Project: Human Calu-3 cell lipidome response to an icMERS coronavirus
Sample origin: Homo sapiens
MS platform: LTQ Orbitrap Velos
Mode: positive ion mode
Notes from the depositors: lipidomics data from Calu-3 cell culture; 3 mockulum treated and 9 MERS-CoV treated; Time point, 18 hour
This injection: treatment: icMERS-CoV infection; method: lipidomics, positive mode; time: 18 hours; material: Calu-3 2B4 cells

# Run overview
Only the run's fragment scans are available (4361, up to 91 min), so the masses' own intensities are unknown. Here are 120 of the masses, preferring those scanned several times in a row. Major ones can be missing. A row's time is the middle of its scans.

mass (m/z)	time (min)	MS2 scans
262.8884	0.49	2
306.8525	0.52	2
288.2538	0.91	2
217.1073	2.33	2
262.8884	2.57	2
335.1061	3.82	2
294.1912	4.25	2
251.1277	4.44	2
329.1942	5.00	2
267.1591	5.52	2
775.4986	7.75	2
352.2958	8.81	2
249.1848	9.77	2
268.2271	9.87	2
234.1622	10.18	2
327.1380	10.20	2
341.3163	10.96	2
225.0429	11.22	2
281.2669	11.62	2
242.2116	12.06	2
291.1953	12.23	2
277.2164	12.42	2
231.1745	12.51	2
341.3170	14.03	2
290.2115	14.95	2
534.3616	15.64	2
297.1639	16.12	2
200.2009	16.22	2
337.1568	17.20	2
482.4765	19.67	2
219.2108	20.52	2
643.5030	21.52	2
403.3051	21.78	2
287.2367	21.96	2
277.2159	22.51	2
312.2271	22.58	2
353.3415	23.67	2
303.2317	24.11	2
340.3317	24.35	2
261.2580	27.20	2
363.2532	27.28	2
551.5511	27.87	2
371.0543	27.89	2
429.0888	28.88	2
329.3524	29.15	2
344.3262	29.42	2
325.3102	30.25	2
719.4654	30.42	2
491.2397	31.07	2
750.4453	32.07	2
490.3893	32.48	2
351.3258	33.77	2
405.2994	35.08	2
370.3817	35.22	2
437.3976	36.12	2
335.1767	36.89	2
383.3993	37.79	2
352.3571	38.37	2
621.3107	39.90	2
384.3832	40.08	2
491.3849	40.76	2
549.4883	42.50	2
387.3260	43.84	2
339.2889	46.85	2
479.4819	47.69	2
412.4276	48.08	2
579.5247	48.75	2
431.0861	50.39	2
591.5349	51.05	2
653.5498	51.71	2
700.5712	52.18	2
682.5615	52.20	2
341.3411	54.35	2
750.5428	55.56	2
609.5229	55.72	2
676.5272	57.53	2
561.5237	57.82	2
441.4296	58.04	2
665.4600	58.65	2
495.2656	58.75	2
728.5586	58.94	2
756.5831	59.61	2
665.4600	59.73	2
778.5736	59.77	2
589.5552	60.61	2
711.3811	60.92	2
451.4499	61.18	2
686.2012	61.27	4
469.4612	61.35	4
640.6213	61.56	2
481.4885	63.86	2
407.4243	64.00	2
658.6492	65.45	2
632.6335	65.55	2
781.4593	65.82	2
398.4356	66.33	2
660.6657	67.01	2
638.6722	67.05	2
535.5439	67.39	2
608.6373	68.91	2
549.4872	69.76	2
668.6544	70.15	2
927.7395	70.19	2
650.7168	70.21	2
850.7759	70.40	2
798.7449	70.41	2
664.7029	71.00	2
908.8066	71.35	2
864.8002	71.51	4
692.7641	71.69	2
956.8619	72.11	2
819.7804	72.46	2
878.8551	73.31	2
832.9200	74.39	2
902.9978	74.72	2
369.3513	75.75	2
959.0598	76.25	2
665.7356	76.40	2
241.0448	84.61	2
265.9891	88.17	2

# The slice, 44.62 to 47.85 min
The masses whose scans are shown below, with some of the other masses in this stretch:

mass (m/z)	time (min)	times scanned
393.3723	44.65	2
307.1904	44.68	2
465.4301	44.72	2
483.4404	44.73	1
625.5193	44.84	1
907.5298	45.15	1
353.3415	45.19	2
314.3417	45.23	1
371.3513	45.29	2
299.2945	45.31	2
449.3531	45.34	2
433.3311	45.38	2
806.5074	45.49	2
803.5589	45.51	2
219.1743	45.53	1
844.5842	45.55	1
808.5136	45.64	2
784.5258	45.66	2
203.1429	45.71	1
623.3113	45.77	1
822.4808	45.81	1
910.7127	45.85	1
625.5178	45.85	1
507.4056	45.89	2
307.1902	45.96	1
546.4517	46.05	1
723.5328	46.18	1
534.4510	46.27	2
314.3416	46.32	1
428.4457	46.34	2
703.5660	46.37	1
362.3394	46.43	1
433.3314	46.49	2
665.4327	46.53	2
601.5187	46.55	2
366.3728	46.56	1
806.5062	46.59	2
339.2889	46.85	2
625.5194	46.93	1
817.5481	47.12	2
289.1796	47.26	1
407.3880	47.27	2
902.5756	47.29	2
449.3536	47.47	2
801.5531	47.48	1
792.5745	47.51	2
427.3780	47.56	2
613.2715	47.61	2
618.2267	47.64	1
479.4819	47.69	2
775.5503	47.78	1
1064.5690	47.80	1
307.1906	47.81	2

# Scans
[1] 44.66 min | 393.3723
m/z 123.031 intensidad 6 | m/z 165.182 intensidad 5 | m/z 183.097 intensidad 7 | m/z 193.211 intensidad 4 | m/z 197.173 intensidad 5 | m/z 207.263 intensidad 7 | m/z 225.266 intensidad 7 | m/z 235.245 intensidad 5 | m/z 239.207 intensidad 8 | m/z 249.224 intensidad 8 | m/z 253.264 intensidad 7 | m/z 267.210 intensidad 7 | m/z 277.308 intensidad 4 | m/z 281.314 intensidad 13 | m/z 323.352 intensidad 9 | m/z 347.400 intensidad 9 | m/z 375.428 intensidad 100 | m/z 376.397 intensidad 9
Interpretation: Tentative composition C26H49O2+. A better scan would help confirm this. Much of the strong signal is not assigned to this ion.

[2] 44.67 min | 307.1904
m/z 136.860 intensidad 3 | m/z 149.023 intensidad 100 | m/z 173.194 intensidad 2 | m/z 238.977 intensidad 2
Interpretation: Ion C18H27O4+, likely [M+H]+ of C18H26O4; structure open. (p = 0.84).
Peak assignments: 149.023 = C8H5O3+ (loss of C10H22O)
Structure candidates for C18H26O4 [M+H]+, most likely first: Dipentyl phthalate, CCCCCOC(=O)c1ccccc1C(=O)OCCCCC: 0.49; Monoisodecyl phthalate, CC(C)CCCCCCCOC(=O)c1ccccc1C(=O)O: 0.03; 2-{[(6-ethyloctyl)oxy]carbonyl}benzoic acid, CCC(CC)CCCCCOC(=O)c1ccccc1C(=O)O: 0.03; other: 0.45

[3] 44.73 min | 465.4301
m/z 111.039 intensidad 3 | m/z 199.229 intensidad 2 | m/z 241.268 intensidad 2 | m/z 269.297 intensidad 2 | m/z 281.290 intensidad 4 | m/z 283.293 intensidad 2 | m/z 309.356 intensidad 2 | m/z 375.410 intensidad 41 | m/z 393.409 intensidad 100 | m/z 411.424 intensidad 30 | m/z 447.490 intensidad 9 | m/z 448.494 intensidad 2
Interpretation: Tentative composition C30H57O3+. Another ion of the same compound would help confirm this. (p = 0.81).
Peak assignments: 393.409 = C27H53O+ (loss of C3H4O2)

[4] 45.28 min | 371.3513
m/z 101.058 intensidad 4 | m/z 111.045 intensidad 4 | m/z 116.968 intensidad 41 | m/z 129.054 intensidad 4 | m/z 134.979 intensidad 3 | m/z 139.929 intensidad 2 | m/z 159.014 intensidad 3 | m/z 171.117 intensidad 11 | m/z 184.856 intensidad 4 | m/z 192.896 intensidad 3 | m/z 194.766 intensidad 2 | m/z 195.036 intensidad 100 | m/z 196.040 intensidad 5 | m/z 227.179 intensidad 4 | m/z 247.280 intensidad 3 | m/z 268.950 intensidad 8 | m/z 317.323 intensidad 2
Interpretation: Tentative composition C23H47O3+. Another ion of the same compound would help confirm this. Much of the strong signal is not assigned to this ion.

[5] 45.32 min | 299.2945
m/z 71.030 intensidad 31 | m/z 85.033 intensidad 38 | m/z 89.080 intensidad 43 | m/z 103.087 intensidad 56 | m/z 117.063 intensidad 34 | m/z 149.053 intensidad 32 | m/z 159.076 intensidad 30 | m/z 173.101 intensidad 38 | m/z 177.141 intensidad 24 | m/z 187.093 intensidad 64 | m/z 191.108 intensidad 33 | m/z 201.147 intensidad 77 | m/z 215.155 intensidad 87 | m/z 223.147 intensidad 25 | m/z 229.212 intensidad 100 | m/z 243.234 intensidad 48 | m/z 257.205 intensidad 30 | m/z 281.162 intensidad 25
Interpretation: The ion is C19H39O2+. A better scan would help confirm this. Much of the strong signal is not assigned to this ion.

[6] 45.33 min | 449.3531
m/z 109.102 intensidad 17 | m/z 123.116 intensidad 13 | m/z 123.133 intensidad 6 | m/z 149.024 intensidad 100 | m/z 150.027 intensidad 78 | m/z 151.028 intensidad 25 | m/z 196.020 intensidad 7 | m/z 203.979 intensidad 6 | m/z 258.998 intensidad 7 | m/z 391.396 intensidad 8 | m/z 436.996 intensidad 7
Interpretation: Low-mass fragments fit 123.116 C9H15+, 109.102 C8H13+.

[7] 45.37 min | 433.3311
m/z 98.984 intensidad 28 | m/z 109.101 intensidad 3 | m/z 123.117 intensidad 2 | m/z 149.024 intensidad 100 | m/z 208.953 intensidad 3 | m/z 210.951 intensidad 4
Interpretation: Tentative composition C27H45O4+. (p = 0.58).
Peak assignments: 149.024 = C8H5O3+
Structure candidates for C27H44O4 [M+H]+, most likely first: 2-O-decyl 1-O-nonyl benzene-1,2-dicarboxylate, CCCCCCCCCCOC(=O)c1ccccc1C(=O)OCCCCCCCCC: 0.16; other: 0.84

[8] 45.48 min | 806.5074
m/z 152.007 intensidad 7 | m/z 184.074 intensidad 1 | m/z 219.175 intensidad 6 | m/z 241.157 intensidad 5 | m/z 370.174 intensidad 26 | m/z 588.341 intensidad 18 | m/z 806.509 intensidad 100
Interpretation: [M+Na]+ of C48H69N3O6; a weak lead is CC(C)Cc1cc(Cn2c(=O)n(Cc3cc(CC(C)C)c(O)c(C(C)(C)C)c3)c(=O)n(Cc3cc(CC(C)C)c(O)c(C(C)(C)C)c3)c2=O)cc(C(C)(C)C)c1O or something close to it. (p = 0.51).
Peak assignments: 152.007 = C3H3N3NaO3+; 219.175 = C15H23O+; 241.157 = C15H22NaO+; 370.174 = C18H25N3NaO4+; 806.509 = C48H69N3NaO6+ precursor

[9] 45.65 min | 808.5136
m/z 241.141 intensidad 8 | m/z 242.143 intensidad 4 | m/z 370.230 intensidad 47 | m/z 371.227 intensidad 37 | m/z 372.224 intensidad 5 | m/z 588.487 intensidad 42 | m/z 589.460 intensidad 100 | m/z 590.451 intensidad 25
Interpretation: Tentative composition C48H69N3NaO6+. The selected precursor is its M+2 isotope peak. (p = 0.58)

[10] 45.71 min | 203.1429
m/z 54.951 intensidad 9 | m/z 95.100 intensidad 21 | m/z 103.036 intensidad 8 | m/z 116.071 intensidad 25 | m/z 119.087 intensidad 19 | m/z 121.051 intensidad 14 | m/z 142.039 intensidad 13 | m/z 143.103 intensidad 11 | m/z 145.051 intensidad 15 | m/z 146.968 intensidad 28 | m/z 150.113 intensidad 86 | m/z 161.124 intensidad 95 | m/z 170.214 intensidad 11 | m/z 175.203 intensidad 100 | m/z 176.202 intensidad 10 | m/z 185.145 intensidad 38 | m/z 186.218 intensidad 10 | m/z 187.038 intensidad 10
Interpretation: Not annotated.

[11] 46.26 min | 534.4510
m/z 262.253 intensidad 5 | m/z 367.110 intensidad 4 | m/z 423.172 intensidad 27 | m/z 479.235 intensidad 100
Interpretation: Tentative composition C33H60NO4+. A better scan would help confirm this. Much of the strong signal is not assigned to this ion.

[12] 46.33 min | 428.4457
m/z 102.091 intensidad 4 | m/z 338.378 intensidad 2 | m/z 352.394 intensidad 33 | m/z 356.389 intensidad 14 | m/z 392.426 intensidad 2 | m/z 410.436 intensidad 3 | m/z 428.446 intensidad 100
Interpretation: The ion is C27H58NO2+. (p = 0.97).
Peak assignments: 102.091 = C5H12NO+; 338.378 = C23H48N+ (loss of C4H10O2); 352.394 = C24H50N+ (loss of C3H8O2); 356.389 = C23H50NO+ (loss of C4H8O); 392.426 = C27H54N+ (loss of 2 H2O); 410.436 = C27H56NO+ (loss of H2O); 428.446 = C27H58NO2+ precursor

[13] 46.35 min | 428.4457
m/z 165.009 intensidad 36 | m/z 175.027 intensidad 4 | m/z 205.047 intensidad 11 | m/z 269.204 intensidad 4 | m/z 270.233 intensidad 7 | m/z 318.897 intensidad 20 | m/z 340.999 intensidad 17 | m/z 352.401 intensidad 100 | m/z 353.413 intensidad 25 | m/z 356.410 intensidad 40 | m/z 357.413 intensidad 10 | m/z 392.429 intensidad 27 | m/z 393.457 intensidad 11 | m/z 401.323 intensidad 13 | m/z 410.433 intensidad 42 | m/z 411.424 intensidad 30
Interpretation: Tentative composition C27H58NO2+.

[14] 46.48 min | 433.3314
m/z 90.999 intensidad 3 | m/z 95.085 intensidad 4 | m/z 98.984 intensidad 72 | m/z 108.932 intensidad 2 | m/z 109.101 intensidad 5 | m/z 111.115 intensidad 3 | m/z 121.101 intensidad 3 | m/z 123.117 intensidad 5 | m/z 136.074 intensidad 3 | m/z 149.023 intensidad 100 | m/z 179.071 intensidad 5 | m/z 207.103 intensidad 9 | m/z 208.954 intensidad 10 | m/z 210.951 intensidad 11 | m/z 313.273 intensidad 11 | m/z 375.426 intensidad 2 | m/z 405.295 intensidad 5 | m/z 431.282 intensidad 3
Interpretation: Tentative composition C27H45O4+. (p = 0.58).
Peak assignments: 109.101 = C8H13+; 123.117 = C9H15+; 149.023 = C8H5O3+; 179.071 = C10H11O3+; 207.103 = C12H15O3+; 313.273 = C19H37O3+ (loss of C8H8O)
Structure candidates for C27H44O4 [M+H]+, most likely first: 2-O-decyl 1-O-nonyl benzene-1,2-dicarboxylate, CCCCCCCCCCOC(=O)c1ccccc1C(=O)OCCCCCCCCC: 0.16; other: 0.84

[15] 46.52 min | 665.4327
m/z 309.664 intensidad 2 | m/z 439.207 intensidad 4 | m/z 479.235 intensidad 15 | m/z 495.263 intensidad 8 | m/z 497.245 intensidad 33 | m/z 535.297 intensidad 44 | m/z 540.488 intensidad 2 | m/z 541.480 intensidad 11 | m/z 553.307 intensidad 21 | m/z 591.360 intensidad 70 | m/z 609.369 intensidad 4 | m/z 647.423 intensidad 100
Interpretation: Mass differences fit H2O to 647.423. Formula candidates: C43H57N2O4+ 0.19.

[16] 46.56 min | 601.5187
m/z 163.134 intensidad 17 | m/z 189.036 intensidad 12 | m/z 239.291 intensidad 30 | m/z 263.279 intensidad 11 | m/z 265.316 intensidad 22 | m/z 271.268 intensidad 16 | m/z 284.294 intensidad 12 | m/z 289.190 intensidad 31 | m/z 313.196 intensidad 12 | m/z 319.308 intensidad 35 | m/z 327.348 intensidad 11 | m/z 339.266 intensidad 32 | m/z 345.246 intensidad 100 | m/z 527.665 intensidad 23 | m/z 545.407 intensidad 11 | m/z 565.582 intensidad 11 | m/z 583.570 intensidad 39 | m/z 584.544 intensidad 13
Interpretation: The ion is C39H69O4+. A better scan would help confirm this. Much of the strong signal is not assigned to this ion.

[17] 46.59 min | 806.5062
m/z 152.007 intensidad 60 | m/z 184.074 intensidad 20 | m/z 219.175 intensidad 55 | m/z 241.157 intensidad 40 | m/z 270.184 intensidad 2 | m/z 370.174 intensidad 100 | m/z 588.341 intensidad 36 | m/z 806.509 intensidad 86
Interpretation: [M+Na]+ of C48H69N3O6; a weak lead is CC(C)Cc1cc(Cn2c(=O)n(Cc3cc(CC(C)C)c(O)c(C(C)(C)C)c3)c(=O)n(Cc3cc(CC(C)C)c(O)c(C(C)(C)C)c3)c2=O)cc(C(C)(C)C)c1O or something close to it. (p = 0.50). Class: Benzene and substituted derivatives.
Peak assignments: 152.007 = C3H3N3NaO3+; 219.175 = C15H23O+; 241.157 = C15H22NaO+; 370.174 = C18H25N3NaO4+; 806.509 = C48H69N3NaO6+ precursor

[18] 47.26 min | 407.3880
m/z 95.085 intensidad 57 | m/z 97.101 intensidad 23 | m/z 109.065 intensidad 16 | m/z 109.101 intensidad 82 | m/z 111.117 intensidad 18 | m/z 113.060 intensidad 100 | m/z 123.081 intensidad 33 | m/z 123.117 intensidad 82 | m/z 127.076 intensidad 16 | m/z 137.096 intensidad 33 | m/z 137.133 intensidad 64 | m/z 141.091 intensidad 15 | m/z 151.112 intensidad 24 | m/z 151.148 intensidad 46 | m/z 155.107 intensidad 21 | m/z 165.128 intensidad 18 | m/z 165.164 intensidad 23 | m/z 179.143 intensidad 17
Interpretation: The ion is C27H51O2+. (p = 0.94).
Peak assignments: 95.085 = C7H11+; 97.101 = C7H13+; 109.065 = C7H9O+; 109.101 = C8H13+; 111.117 = C8H15+; 113.060 = C6H9O2+; 123.081 = C8H11O+; 123.117 = C9H15+; 127.076 = C7H11O2+; 137.096 = C9H13O+; 137.133 = C10H17+; 141.091 = C8H13O2+; 151.112 = C10H15O+; 151.148 = C11H19+; 155.107 = C9H15O2+; 165.128 = C11H17O+; 165.164 = C12H21+; 179.143 = C12H19O+

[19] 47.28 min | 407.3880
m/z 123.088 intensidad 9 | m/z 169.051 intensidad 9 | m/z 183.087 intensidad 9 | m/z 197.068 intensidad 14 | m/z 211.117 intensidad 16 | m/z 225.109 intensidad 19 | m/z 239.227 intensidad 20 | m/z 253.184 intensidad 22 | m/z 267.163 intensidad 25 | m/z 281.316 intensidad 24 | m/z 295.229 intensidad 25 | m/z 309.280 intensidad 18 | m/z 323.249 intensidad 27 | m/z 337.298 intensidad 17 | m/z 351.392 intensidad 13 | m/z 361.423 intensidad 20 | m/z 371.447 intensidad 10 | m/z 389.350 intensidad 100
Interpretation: The ion is C27H51O2+. A better scan would help confirm this. Much of the strong signal is not assigned to this ion.

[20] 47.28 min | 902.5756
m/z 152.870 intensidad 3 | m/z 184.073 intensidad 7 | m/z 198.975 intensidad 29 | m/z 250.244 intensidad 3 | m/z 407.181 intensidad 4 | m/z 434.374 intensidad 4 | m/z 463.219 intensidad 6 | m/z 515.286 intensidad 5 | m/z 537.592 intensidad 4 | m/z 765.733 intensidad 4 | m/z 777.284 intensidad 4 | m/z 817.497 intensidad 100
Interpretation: Tentative composition C47H85NO13P+. A better scan would help confirm this.

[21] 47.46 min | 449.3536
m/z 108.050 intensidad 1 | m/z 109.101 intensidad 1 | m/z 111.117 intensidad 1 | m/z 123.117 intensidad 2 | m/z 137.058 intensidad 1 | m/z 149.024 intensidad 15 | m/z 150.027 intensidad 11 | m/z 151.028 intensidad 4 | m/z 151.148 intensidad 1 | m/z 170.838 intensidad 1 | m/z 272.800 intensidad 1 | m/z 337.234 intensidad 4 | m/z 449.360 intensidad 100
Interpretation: Low-mass fragments fit 151.148 C11H19+, 123.117 C9H15+, 111.117 C8H15+, 109.101 C8H13+.

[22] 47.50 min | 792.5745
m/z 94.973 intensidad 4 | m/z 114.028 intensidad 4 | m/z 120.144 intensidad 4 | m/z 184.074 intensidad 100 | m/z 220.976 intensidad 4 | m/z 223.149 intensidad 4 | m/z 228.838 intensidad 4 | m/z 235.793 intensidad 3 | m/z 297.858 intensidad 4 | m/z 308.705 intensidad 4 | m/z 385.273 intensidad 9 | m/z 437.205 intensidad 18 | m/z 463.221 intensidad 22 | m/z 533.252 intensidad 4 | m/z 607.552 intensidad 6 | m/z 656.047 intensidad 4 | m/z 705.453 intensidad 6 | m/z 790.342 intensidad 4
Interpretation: Likely the lipid PS 36:0 (C42H82NO10P, [M+H]+). A better scan would help confirm this. (p = 0.82).
Peak assignments: 184.074 = C5H15NO4P+

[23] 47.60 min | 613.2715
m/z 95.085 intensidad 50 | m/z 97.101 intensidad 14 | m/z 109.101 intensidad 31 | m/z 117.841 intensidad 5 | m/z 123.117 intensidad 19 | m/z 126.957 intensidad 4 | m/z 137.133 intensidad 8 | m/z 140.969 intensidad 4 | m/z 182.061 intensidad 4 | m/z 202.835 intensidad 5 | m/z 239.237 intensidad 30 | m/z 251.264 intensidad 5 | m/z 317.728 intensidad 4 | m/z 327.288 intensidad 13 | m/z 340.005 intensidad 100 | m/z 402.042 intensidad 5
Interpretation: Low-mass fragments fit 137.133 C10H17+, 123.117 C9H15+, 109.101 C8H13+, 97.101 C7H13+, 95.085 C7H11+. Formula candidates: C27H41N4O12+ 0.10.

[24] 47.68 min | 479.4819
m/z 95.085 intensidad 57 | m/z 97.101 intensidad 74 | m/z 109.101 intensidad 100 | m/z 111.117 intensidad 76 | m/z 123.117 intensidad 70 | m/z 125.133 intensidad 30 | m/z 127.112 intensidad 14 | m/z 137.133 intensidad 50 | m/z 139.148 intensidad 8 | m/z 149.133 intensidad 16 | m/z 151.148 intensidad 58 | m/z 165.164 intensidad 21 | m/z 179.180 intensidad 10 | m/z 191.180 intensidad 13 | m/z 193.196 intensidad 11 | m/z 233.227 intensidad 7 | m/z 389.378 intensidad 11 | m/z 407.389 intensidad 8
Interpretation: Formula candidates: C32H63O2+ 0.90. Under C32H63O2+: fragment formulas: 407.389 C27H51O2+, 233.227 C17H29+, 193.196 C14H25+, 191.180 C14H23+, 179.180 C13H23+, 165.164 C12H21+, 151.148 C11H19+, 149.133 C11H17+, 139.148 C10H19+, 137.133 C10H17+, 127.112 C8H15O+, 125.133 C9H17+, 123.117 C9H15+, 111.117 C8H15+, 109.101 C8H13+, 97.101 C7H13+, 95.085 C7H11+.

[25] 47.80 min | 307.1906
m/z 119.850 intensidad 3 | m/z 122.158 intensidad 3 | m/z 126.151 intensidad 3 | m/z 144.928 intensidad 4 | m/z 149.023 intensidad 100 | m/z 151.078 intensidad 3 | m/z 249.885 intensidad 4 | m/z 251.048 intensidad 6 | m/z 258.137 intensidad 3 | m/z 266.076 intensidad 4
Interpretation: Ion C18H27O4+, likely [M+H]+ of C18H26O4; structure open. (p = 0.87). Class: Benzene and substituted derivatives.
Peak assignments: 149.023 = C8H5O3+ (loss of C10H22O)

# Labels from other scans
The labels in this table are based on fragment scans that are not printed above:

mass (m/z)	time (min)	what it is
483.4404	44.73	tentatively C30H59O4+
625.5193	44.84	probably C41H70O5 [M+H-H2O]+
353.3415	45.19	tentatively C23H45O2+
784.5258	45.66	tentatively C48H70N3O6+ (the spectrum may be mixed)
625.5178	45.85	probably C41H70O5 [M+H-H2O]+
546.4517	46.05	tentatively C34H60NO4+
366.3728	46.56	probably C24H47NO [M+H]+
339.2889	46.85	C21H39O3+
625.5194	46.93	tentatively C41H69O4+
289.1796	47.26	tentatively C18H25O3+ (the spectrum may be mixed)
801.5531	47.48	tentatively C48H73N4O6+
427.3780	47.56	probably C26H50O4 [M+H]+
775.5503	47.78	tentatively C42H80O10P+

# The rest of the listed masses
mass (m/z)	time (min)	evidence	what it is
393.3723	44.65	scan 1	tentatively C26H49O2+ (the spectrum may be mixed)
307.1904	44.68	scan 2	probably C18H26O4 [M+H]+
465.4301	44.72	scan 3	tentatively C30H57O3+
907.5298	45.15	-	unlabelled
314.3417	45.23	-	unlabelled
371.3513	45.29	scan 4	tentatively C23H47O3+ (the spectrum may be mixed)
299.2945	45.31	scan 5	probably C19H39O2+ (the spectrum may be mixed)
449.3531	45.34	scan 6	unlabelled
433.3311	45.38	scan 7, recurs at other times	tentatively C27H45O4+ (perhaps background, or a peak's tail)
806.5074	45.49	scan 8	tentatively CC(C)Cc1cc(Cn2c(=O)n(Cc3cc(CC(C)C)c(O)c(C(C)(C)C)c3)c(=O)n(Cc3cc(CC(C)C)c(O)c(C(C)(C)C)c3)c2=O)cc(C(C)(C)C)c1O or an isomer, C48H69N3O6 [M+Na]+, usually a lab contaminant
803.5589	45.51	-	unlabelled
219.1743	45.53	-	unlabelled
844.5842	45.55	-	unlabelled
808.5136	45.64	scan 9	perhaps an isotope peak of C48H69N3NaO6+
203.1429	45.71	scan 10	unlabelled
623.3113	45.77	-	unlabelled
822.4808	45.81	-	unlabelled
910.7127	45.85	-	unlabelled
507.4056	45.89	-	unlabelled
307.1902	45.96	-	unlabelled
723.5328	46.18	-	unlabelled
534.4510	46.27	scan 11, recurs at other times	tentatively C33H60NO4+ (the spectrum may be mixed) (perhaps background, or a peak's tail)
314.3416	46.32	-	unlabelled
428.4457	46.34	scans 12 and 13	C27H58NO2+
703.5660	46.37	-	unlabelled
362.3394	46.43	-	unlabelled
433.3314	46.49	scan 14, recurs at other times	tentatively C27H45O4+ (perhaps background, or a peak's tail)
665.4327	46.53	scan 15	unlabelled
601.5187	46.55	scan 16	probably C39H69O4+ (the spectrum may be mixed)
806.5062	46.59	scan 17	tentatively CC(C)Cc1cc(Cn2c(=O)n(Cc3cc(CC(C)C)c(O)c(C(C)(C)C)c3)c(=O)n(Cc3cc(CC(C)C)c(O)c(C(C)(C)C)c3)c2=O)cc(C(C)(C)C)c1O or an isomer, C48H69N3O6 [M+Na]+, usually a lab contaminant
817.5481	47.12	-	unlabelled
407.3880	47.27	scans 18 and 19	C27H51O2+
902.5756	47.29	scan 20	tentatively C47H85NO13P+
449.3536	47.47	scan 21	unlabelled
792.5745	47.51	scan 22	likely PS 36:0, C42H82NO10P [M+H]+
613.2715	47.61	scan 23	unlabelled
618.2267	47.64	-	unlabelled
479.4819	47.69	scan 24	unlabelled
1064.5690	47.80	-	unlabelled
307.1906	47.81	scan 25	probably C18H26O4 [M+H]+